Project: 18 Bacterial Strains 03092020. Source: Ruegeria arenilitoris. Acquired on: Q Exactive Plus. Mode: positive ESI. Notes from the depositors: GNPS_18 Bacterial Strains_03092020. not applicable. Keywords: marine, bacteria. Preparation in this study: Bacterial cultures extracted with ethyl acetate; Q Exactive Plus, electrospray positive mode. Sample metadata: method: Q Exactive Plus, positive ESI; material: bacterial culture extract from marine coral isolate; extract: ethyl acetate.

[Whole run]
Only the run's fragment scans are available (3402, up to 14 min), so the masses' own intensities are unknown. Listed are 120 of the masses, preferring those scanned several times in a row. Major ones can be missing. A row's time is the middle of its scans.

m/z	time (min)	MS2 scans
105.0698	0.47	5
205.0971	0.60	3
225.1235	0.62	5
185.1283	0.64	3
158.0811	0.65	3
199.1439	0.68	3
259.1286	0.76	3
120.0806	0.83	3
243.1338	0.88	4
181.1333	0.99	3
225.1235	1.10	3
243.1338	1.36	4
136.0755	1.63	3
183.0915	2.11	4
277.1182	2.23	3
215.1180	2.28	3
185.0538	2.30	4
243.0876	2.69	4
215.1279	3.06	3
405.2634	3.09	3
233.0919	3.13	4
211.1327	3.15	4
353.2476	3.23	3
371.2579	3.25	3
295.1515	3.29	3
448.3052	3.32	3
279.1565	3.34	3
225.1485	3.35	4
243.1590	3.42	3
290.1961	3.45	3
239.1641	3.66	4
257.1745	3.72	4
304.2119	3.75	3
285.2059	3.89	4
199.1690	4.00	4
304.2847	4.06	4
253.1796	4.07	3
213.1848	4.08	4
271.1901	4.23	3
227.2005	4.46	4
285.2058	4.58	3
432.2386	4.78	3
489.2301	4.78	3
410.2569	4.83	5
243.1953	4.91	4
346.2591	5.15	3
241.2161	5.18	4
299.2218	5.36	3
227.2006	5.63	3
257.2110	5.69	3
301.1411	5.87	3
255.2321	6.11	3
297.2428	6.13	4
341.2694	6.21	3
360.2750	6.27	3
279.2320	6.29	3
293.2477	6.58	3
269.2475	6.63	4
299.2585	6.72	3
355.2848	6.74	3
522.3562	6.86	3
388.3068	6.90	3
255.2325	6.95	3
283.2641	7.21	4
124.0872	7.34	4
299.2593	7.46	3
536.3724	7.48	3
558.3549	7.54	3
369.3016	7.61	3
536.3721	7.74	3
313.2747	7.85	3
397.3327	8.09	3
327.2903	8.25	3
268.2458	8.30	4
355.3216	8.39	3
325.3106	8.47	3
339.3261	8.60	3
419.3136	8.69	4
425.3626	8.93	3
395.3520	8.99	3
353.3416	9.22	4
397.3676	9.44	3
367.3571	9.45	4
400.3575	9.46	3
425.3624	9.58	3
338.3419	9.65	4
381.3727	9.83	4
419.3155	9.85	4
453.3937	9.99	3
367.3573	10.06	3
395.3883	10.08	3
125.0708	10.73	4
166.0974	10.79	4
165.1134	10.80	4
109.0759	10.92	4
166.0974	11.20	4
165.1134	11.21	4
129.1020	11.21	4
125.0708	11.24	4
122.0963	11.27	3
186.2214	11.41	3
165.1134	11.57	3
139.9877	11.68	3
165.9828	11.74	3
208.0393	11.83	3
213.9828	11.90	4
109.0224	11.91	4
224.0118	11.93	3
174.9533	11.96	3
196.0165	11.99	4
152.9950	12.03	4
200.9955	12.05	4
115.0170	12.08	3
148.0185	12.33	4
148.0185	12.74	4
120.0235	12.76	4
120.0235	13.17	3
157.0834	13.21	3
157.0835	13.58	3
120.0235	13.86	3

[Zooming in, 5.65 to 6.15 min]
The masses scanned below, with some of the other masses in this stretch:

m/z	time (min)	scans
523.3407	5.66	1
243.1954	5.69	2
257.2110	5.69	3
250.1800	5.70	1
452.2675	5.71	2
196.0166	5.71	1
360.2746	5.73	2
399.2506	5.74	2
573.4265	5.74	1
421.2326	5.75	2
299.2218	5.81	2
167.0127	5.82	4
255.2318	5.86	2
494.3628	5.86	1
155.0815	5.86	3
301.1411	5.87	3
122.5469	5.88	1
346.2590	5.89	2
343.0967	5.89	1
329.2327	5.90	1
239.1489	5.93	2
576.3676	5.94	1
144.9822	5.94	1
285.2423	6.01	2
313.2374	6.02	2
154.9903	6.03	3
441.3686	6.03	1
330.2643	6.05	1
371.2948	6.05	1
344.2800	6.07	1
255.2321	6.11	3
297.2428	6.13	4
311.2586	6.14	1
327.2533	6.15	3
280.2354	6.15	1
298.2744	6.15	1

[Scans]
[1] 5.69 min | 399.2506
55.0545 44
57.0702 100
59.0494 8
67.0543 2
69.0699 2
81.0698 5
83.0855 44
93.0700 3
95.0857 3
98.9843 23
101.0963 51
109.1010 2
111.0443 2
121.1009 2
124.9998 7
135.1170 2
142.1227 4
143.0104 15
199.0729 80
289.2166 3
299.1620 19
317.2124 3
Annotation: Neutral formula C18H39O7P ([M+H]+); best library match Tri(butoxyethyl)phosphate, SMILES C(C)CCOCCOP(=O)(OCCOCCCC)OCCOCCCC.
Peak assignments: m/z 55.0545 C4H7+; m/z 57.0702 C4H9+; m/z 59.0494 C3H7O+; m/z 83.0855 C6H11+; m/z 98.9843 H4O4P+; m/z 101.0963 C6H13O+; m/z 124.9998 C2H6O4P+; m/z 143.0104 C2H8O5P+; m/z 199.0729 C6H16O5P+; m/z 299.1620 C12H28O6P+

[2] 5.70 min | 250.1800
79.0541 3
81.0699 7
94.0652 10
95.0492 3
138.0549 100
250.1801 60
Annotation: C15H24NO2+; most likely C15H23NO2 as [M+H]+. No structure assigned. Likely class: Benzene and substituted derivatives.
Peak assignments: m/z 81.0699 C6H9+; m/z 94.0652 C6H8N+; m/z 138.0549 C7H8NO2+; m/z 250.1801 C15H24NO2+ (precursor)

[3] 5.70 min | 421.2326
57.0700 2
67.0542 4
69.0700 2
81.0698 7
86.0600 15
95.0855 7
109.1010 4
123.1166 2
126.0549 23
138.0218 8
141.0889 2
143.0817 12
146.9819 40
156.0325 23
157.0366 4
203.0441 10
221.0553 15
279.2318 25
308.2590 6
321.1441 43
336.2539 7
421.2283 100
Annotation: Elutes with scan 1, and together they fit one molecule, C18H39O7P, as [M+H]+ there and [M+Na]+ here. Without that clue: Low-mass fragments fit 143.0817 C6H11N2O2+, 109.1010 C8H13+, 95.0855 C7H11+, 86.0600 C4H8NO+, 81.0698 C6H9+, 69.0700 C5H9+, 67.0542 C5H7+, 57.0700 C4H9+.

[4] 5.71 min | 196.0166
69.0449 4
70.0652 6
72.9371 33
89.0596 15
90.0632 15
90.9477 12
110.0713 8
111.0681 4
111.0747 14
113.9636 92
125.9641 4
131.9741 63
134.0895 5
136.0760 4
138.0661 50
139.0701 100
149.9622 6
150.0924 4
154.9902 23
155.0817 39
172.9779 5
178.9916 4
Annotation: Reads as iron adduct ion (FeC6H10N3O+).

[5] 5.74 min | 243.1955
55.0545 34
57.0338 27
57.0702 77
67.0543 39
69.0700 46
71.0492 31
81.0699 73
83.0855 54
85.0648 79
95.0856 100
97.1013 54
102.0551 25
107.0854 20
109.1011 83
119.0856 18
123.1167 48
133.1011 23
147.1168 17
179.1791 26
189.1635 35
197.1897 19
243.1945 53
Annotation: C14H27O3+; most likely C14H26O3 as [M+H]+. No structure assigned.
Peak assignments: m/z 55.0545 C4H7+; m/z 57.0338 C3H5O+; m/z 57.0702 C4H9+; m/z 67.0543 C5H7+; m/z 69.0700 C5H9+; m/z 71.0492 C4H7O+; m/z 81.0699 C6H9+; m/z 83.0855 C6H11+; m/z 85.0648 C5H9O+; m/z 95.0856 C7H11+; m/z 97.1013 C7H13+; m/z 107.0854 C8H11+; m/z 109.1011 C8H13+; m/z 119.0856 C9H11+; m/z 123.1167 C9H15+; m/z 133.1011 C10H13+; m/z 147.1168 C11H15+; m/z 179.1791 C13H23+ (CH2O2 + H2O lost); m/z 189.1635 C14H21+ (3 H2O lost); m/z 197.1897 C13H25O+ (CH2O2 lost); m/z 243.1945 C14H27O3+ (precursor)

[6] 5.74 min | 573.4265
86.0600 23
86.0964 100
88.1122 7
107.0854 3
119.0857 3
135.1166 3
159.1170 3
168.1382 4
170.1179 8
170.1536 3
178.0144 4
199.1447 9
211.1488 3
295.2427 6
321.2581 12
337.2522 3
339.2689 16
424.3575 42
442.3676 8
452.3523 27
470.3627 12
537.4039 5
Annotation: Composition C34H57N2O5+; not identified further. Likely class: Steroids and steroid derivatives.
Peak assignments: m/z 86.0600 C4H8NO+; m/z 86.0964 C5H12N+; m/z 88.1122 C5H14N+; m/z 170.1179 C9H16NO2+; m/z 199.1447 C10H19N2O2+; m/z 295.2427 C22H31+; m/z 321.2581 C24H33+; m/z 339.2689 C24H35O+; m/z 424.3575 C29H46NO+; m/z 442.3676 C29H48NO2+; m/z 452.3523 C30H46NO2+; m/z 470.3627 C30H48NO3+; m/z 537.4039 C34H53N2O3+ (2 H2O lost)

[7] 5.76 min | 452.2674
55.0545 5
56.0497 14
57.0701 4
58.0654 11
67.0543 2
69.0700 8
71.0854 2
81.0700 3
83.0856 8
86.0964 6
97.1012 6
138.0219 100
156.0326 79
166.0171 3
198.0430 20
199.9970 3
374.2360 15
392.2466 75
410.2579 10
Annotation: Formula candidates: C21H42NO7S+ 0.80. Under C21H42NO7S+: assigned ions: 410.2579 C19H40NO6S+, 392.2466 C19H38NO5S+, 374.2360 C19H36NO4S+, 198.0430 C5H12NO5S+, 156.0326 C3H10NO4S+, 138.0219 C3H8NO3S+, 97.1012 C7H13+, 86.0964 C5H12N+, 83.0856 C6H11+, 69.0700 C5H9+, 58.0654 C3H8N+, 56.0497 C3H6N+, 55.0545 C4H7+. Neutral losses: C2H2O to 410.2579, C2H4O2 to 392.2466.

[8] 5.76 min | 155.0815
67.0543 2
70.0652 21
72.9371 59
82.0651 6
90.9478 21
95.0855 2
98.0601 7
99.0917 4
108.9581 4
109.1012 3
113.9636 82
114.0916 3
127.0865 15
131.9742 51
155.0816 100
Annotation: Composition C7H11N2O2+; not identified further. Much of the strong signal is not assigned to this ion.

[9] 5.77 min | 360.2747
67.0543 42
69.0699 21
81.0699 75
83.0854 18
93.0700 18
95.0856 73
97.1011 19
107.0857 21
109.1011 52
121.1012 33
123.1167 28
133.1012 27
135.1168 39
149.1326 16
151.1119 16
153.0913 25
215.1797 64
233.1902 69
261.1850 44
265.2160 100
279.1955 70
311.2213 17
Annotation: C19H38NO5+; most likely C19H34O5 as [M+NH4]+. No structure assigned.
Peak assignments: m/z 67.0543 C5H7+; m/z 69.0699 C5H9+; m/z 81.0699 C6H9+; m/z 83.0854 C6H11+; m/z 93.0700 C7H9+; m/z 95.0856 C7H11+; m/z 97.1011 C7H13+; m/z 107.0857 C8H11+; m/z 109.1011 C8H13+; m/z 121.1012 C9H13+; m/z 123.1167 C9H15+; m/z 133.1012 C10H13+; m/z 135.1168 C10H15+; m/z 149.1326 C11H17+; m/z 151.1119 C10H15O+; m/z 153.0913 C9H13O2+; m/z 215.1797 C16H23+; m/z 233.1902 C16H25O+; m/z 261.1850 C17H25O2+; m/z 265.2160 C17H29O2+; m/z 279.1955 C17H27O3+; m/z 311.2213 C18H31O4+

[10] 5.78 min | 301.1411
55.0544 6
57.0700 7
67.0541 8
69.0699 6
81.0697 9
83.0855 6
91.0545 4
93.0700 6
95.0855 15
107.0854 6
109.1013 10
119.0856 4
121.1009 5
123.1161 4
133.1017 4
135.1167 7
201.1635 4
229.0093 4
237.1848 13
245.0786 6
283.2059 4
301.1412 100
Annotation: C16H22NaO4+; most likely C16H22O4 as [M+Na]+. No structure assigned.
Peak assignments: m/z 55.0544 C4H7+; m/z 57.0700 C4H9+; m/z 67.0541 C5H7+; m/z 69.0699 C5H9+; m/z 81.0697 C6H9+; m/z 83.0855 C6H11+; m/z 91.0545 C7H7+; m/z 93.0700 C7H9+; m/z 95.0855 C7H11+; m/z 107.0854 C8H11+; m/z 109.1013 C8H13+; m/z 119.0856 C9H11+; m/z 121.1009 C9H13+; m/z 123.1161 C9H15+; m/z 133.1017 C10H13+; m/z 135.1167 C10H15+; m/z 245.0786 C12H14NaO4+ (C4H8 lost); m/z 301.1412 C16H22NaO4+ (precursor)

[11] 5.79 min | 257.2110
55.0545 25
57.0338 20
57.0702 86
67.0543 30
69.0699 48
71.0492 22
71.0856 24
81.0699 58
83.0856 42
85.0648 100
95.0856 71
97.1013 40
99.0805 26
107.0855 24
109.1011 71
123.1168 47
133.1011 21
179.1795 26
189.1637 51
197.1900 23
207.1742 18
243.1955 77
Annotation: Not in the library, but it fragments like FA 16:1 offset by +1.9793 = +O -CH2. That gives C15H28O3 ([M+H]+). The formula is firmer than the structure.
Peak assignments: m/z 55.0545 C4H7+; m/z 57.0338 C3H5O+; m/z 57.0702 C4H9+; m/z 67.0543 C5H7+; m/z 69.0699 C5H9+; m/z 71.0492 C4H7O+; m/z 71.0856 C5H11+; m/z 81.0699 C6H9+; m/z 83.0856 C6H11+; m/z 85.0648 C5H9O+; m/z 95.0856 C7H11+; m/z 97.1013 C7H13+; m/z 99.0805 C6H11O+; m/z 107.0855 C8H11+; m/z 109.1011 C8H13+; m/z 123.1168 C9H15+

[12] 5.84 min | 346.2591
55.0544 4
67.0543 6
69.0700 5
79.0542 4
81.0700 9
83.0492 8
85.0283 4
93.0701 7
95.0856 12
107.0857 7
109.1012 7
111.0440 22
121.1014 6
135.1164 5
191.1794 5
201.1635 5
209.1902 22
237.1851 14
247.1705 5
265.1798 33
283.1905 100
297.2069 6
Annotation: C18H36NO5+; most likely C18H32O5 as [M+NH4]+. No structure assigned.
Peak assignments: m/z 67.0543 C5H7+; m/z 69.0700 C5H9+; m/z 81.0700 C6H9+; m/z 83.0492 C5H7O+; m/z 93.0701 C7H9+; m/z 95.0856 C7H11+; m/z 107.0857 C8H11+; m/z 109.1012 C8H13+; m/z 111.0440 C6H7O2+; m/z 121.1014 C9H13+; m/z 135.1164 C10H15+; m/z 201.1635 C15H21+; m/z 209.1902 C14H25O+; m/z 237.1851 C15H25O2+; m/z 247.1705 C16H23O2+; m/z 265.1798 C16H25O3+; m/z 283.1905 C16H27O4+; m/z 297.2069 C17H29O4+

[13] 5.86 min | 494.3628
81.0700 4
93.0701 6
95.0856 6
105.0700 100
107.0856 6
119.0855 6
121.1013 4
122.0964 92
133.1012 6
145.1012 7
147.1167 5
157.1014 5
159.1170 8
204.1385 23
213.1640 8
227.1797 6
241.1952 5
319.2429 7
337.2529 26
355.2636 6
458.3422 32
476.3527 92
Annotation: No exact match. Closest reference: a known compound, CC(CCC(=O)O)C1CCC2C3C(O)CC4CC(NCCc5ccccc5)CCC4(C)C3CCC12C ([M+H]+ 496.3785), shifted by -2.0157 (-H2). That gives C32H47NO3 ([M+H]+). Reads as two fewer hydrogens (one more ring or double bond). The scaffold is a hypothesis.
Peak assignments: m/z 81.0700 C6H9+; m/z 93.0701 C7H9+; m/z 95.0856 C7H11+; m/z 105.0700 C8H9+; m/z 107.0856 C8H11+; m/z 119.0855 C9H11+; m/z 121.1013 C9H13+; m/z 122.0964 C8H12N+; m/z 133.1012 C10H13+; m/z 145.1012 C11H13+; m/z 147.1167 C11H15+; m/z 157.1014 C12H13+; m/z 159.1170 C12H15+; m/z 204.1385 C13H18NO+; m/z 213.1640 C16H21+; m/z 227.1797 C17H23+; m/z 241.1952 C18H25+; m/z 319.2429 C24H31+; m/z 337.2529 C24H33O+; m/z 458.3422 C32H44NO+ (2 H2O lost); m/z 476.3527 C32H46NO2+ (H2O lost)

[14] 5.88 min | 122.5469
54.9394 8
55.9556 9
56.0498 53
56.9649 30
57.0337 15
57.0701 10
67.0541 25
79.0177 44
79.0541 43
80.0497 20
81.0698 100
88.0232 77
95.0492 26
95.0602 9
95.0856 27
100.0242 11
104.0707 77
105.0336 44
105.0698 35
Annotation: Not annotated.

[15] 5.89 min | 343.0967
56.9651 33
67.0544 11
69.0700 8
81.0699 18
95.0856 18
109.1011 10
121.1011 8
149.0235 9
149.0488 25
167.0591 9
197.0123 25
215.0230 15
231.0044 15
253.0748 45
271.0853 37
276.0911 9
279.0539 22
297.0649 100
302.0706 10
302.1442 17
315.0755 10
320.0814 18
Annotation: Reads as calcium adduct ion (CaC16H19N2O4+).

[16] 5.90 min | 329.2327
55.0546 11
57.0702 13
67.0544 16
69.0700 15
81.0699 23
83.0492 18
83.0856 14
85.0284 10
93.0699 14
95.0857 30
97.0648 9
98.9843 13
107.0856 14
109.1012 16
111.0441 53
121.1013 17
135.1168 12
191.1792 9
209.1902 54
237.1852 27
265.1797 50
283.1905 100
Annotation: Elutes with scan 12, and the two masses fit one molecule, C18H32O5, as [M+NH4]+ there and [M+H]+ here. So this ion is probably C18H33O5+.
Peak assignments: m/z 55.0546 C4H7+; m/z 57.0702 C4H9+; m/z 67.0544 C5H7+; m/z 69.0700 C5H9+; m/z 81.0699 C6H9+; m/z 83.0492 C5H7O+; m/z 83.0856 C6H11+; m/z 85.0284 C4H5O2+; m/z 93.0699 C7H9+; m/z 95.0857 C7H11+; m/z 97.0648 C6H9O+; m/z 107.0856 C8H11+; m/z 109.1012 C8H13+; m/z 111.0441 C6H7O2+; m/z 121.1013 C9H13+; m/z 135.1168 C10H15+; m/z 191.1792 C14H23+; m/z 209.1902 C14H25O+; m/z 237.1852 C15H25O2+ (C3H8O3 lost); m/z 265.1797 C16H25O3+; m/z 283.1905 C16H27O4+ (C2H6O lost)

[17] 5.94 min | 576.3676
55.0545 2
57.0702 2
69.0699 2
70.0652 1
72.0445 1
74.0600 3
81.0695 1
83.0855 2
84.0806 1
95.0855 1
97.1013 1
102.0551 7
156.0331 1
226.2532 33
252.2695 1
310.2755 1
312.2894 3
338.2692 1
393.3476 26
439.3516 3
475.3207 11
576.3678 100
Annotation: Low-mass fragments fit 102.0551 C4H8NO2+, 83.0855 C6H11+, 74.0600 C3H8NO+, 69.0699 C5H9+, 57.0702 C4H9+.

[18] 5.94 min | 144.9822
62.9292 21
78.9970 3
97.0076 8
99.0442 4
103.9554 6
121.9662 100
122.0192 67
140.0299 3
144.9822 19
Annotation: Reads as inorganic or metal-containing ion. This scan alone may not settle the call.

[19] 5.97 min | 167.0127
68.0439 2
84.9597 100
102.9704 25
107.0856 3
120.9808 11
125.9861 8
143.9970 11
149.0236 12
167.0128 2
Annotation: Reads as inorganic or metal-containing ion. This scan alone may not settle the call.

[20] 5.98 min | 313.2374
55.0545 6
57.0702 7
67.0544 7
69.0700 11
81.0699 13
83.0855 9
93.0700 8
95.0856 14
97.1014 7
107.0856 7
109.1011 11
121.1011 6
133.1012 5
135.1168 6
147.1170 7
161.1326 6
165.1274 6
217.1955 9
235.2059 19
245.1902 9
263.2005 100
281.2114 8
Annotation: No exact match. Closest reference: Acaranoic acid, CCCCCCCCCCC1CC(C(=O)O)C(C)C(=O)O1 ([M+H]+ 299.2217), shifted by +14.0157 (+CH2). Formula C18H32O4, [M+H]+. Suggests one more CH2 (methylated form or homolog). The link is tentative.
Peak assignments: m/z 55.0545 C4H7+; m/z 57.0702 C4H9+; m/z 67.0544 C5H7+; m/z 69.0700 C5H9+; m/z 81.0699 C6H9+; m/z 83.0855 C6H11+; m/z 93.0700 C7H9+; m/z 95.0856 C7H11+; m/z 97.1014 C7H13+; m/z 107.0856 C8H11+; m/z 109.1011 C8H13+; m/z 121.1011 C9H13+; m/z 133.1012 C10H13+; m/z 135.1168 C10H15+; m/z 147.1170 C11H15+; m/z 161.1326 C12H17+; m/z 217.1955 C16H25+; m/z 235.2059 C16H27O+ (C2H6O3 lost); m/z 245.1902 C17H25O+; m/z 263.2005 C17H27O2+; m/z 281.2114 C17H29O3+ (CH4O lost)

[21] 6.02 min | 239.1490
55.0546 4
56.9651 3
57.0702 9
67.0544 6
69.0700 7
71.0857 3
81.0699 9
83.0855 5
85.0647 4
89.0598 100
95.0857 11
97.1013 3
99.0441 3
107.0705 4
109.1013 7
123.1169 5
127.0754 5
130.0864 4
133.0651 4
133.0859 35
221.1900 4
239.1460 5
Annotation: [M+H]+ of C10H22O6, probably pentaethylene glycol, OCCOCCOCCOCCOCCO.
Structure candidates for C10H22O6 [M+H]+, most likely first: pentaethylene glycol, OCCOCCOCCOCCOCCO 0.85; other 0.15
Peak assignments: m/z 55.0546 C4H7+; m/z 57.0702 C4H9+; m/z 67.0544 C5H7+; m/z 69.0700 C5H9+; m/z 81.0699 C6H9+; m/z 83.0855 C6H11+; m/z 85.0647 C5H9O+; m/z 89.0598 C4H9O2+ from *CCOCCO; m/z 95.0857 C7H11+; m/z 109.1013 C8H13+; m/z 123.1169 C9H15+; m/z 127.0754 C7H11O2+; m/z 133.0859 C6H13O3+ from *CCOCCOCCO

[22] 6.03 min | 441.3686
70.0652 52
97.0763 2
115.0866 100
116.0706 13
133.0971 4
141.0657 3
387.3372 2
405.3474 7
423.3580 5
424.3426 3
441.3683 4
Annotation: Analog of FA 17:1 amide of ornithine; mass difference +58.0419, +C3H6O. Formula C25H48N2O4, [M+H]+.
Peak assignments: m/z 70.0652 C4H8N+; m/z 97.0763 C5H9N2+; m/z 115.0866 C5H11N2O+; m/z 116.0706 C5H10NO2+; m/z 133.0971 C5H13N2O2+; m/z 405.3474 C25H45N2O2+ (2 H2O lost); m/z 423.3580 C25H47N2O3+ (H2O lost); m/z 424.3426 C25H46NO4+ (NH3 lost); m/z 441.3683 C25H49N2O4+ (precursor)

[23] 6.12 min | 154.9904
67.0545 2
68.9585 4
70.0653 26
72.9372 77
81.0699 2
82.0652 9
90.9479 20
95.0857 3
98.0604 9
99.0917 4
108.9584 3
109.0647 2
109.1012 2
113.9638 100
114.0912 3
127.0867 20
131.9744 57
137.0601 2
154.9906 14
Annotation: Reads as iron adduct ion (FeC4H7N2O+).

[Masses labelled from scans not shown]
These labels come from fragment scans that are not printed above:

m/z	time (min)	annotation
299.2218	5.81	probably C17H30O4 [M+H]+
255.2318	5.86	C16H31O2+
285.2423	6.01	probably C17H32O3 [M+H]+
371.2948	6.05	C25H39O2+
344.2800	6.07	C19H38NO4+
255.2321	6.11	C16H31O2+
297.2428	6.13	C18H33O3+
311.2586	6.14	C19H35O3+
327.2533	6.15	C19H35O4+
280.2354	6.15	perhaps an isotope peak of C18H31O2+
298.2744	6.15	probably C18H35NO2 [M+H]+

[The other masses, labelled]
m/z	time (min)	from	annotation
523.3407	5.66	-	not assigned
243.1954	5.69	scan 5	probably C14H26O3 [M+H]+
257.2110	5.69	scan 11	probably C15H28O3 [M+H]+
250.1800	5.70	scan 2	probably C15H23NO2 [M+H]+
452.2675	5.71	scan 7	not assigned
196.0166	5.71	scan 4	probably an iron adduct ion
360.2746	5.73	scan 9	probably C19H34O5 [M+NH4]+
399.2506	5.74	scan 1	putatively Tri(butoxyethyl)phosphate, C18H39O7P [M+H]+, usually a lab contaminant
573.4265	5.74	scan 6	C34H57N2O5+
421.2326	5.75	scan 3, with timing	probably [M+Na]+ of the molecule that gives 399.2506 (putatively Tri(butoxyethyl)phosphate), usually a lab contaminant
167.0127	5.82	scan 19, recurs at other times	probably an inorganic or metal-containing ion (perhaps background, or a peak's tail)
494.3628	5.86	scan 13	probably C32H47NO3 [M+H]+
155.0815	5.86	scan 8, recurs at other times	probably C7H11N2O2+ (the spectrum may be mixed) (perhaps background, or a peak's tail)
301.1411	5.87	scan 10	probably C16H22O4 [M+Na]+
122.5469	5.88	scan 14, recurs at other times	not assigned (perhaps background, or a peak's tail)
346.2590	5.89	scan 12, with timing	probably [M+NH4]+ of the molecule that gives 329.2327 (C18H32O5)
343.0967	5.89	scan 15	probably a calcium adduct ion
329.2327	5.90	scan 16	probably C18H32O5 [M+H]+
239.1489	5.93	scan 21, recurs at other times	likely pentaethylene glycol, C10H22O6 [M+H]+, usually a lab contaminant (perhaps background, or a peak's tail)
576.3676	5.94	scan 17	not assigned
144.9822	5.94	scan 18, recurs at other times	probably an inorganic or metal-containing ion (perhaps background, or a peak's tail)
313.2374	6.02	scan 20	probably C18H32O4 [M+H]+
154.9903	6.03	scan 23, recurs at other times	probably an iron adduct ion (perhaps background, or a peak's tail)
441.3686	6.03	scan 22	probably C25H48N2O4 [M+H]+
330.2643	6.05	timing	probably [M+NH4]+ of the molecule that gives 313.2374 (C18H32O4)

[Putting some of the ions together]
- At 5.74 min, 2 masses probably come from one molecule, putatively Tri(butoxyethyl)phosphate (C18H39O7P), usually a lab contaminant: 399.2506 [M+H]+ and 421.2326 [M+Na]+.
- At 5.90 min, 2 masses probably come from one molecule, C18H32O5: 329.2327 [M+H]+ and 346.2590 [M+NH4]+.
- At 6.02 min, 2 masses probably come from one molecule, C18H32O4: 313.2374 [M+H]+ and 330.2643 [M+NH4]+.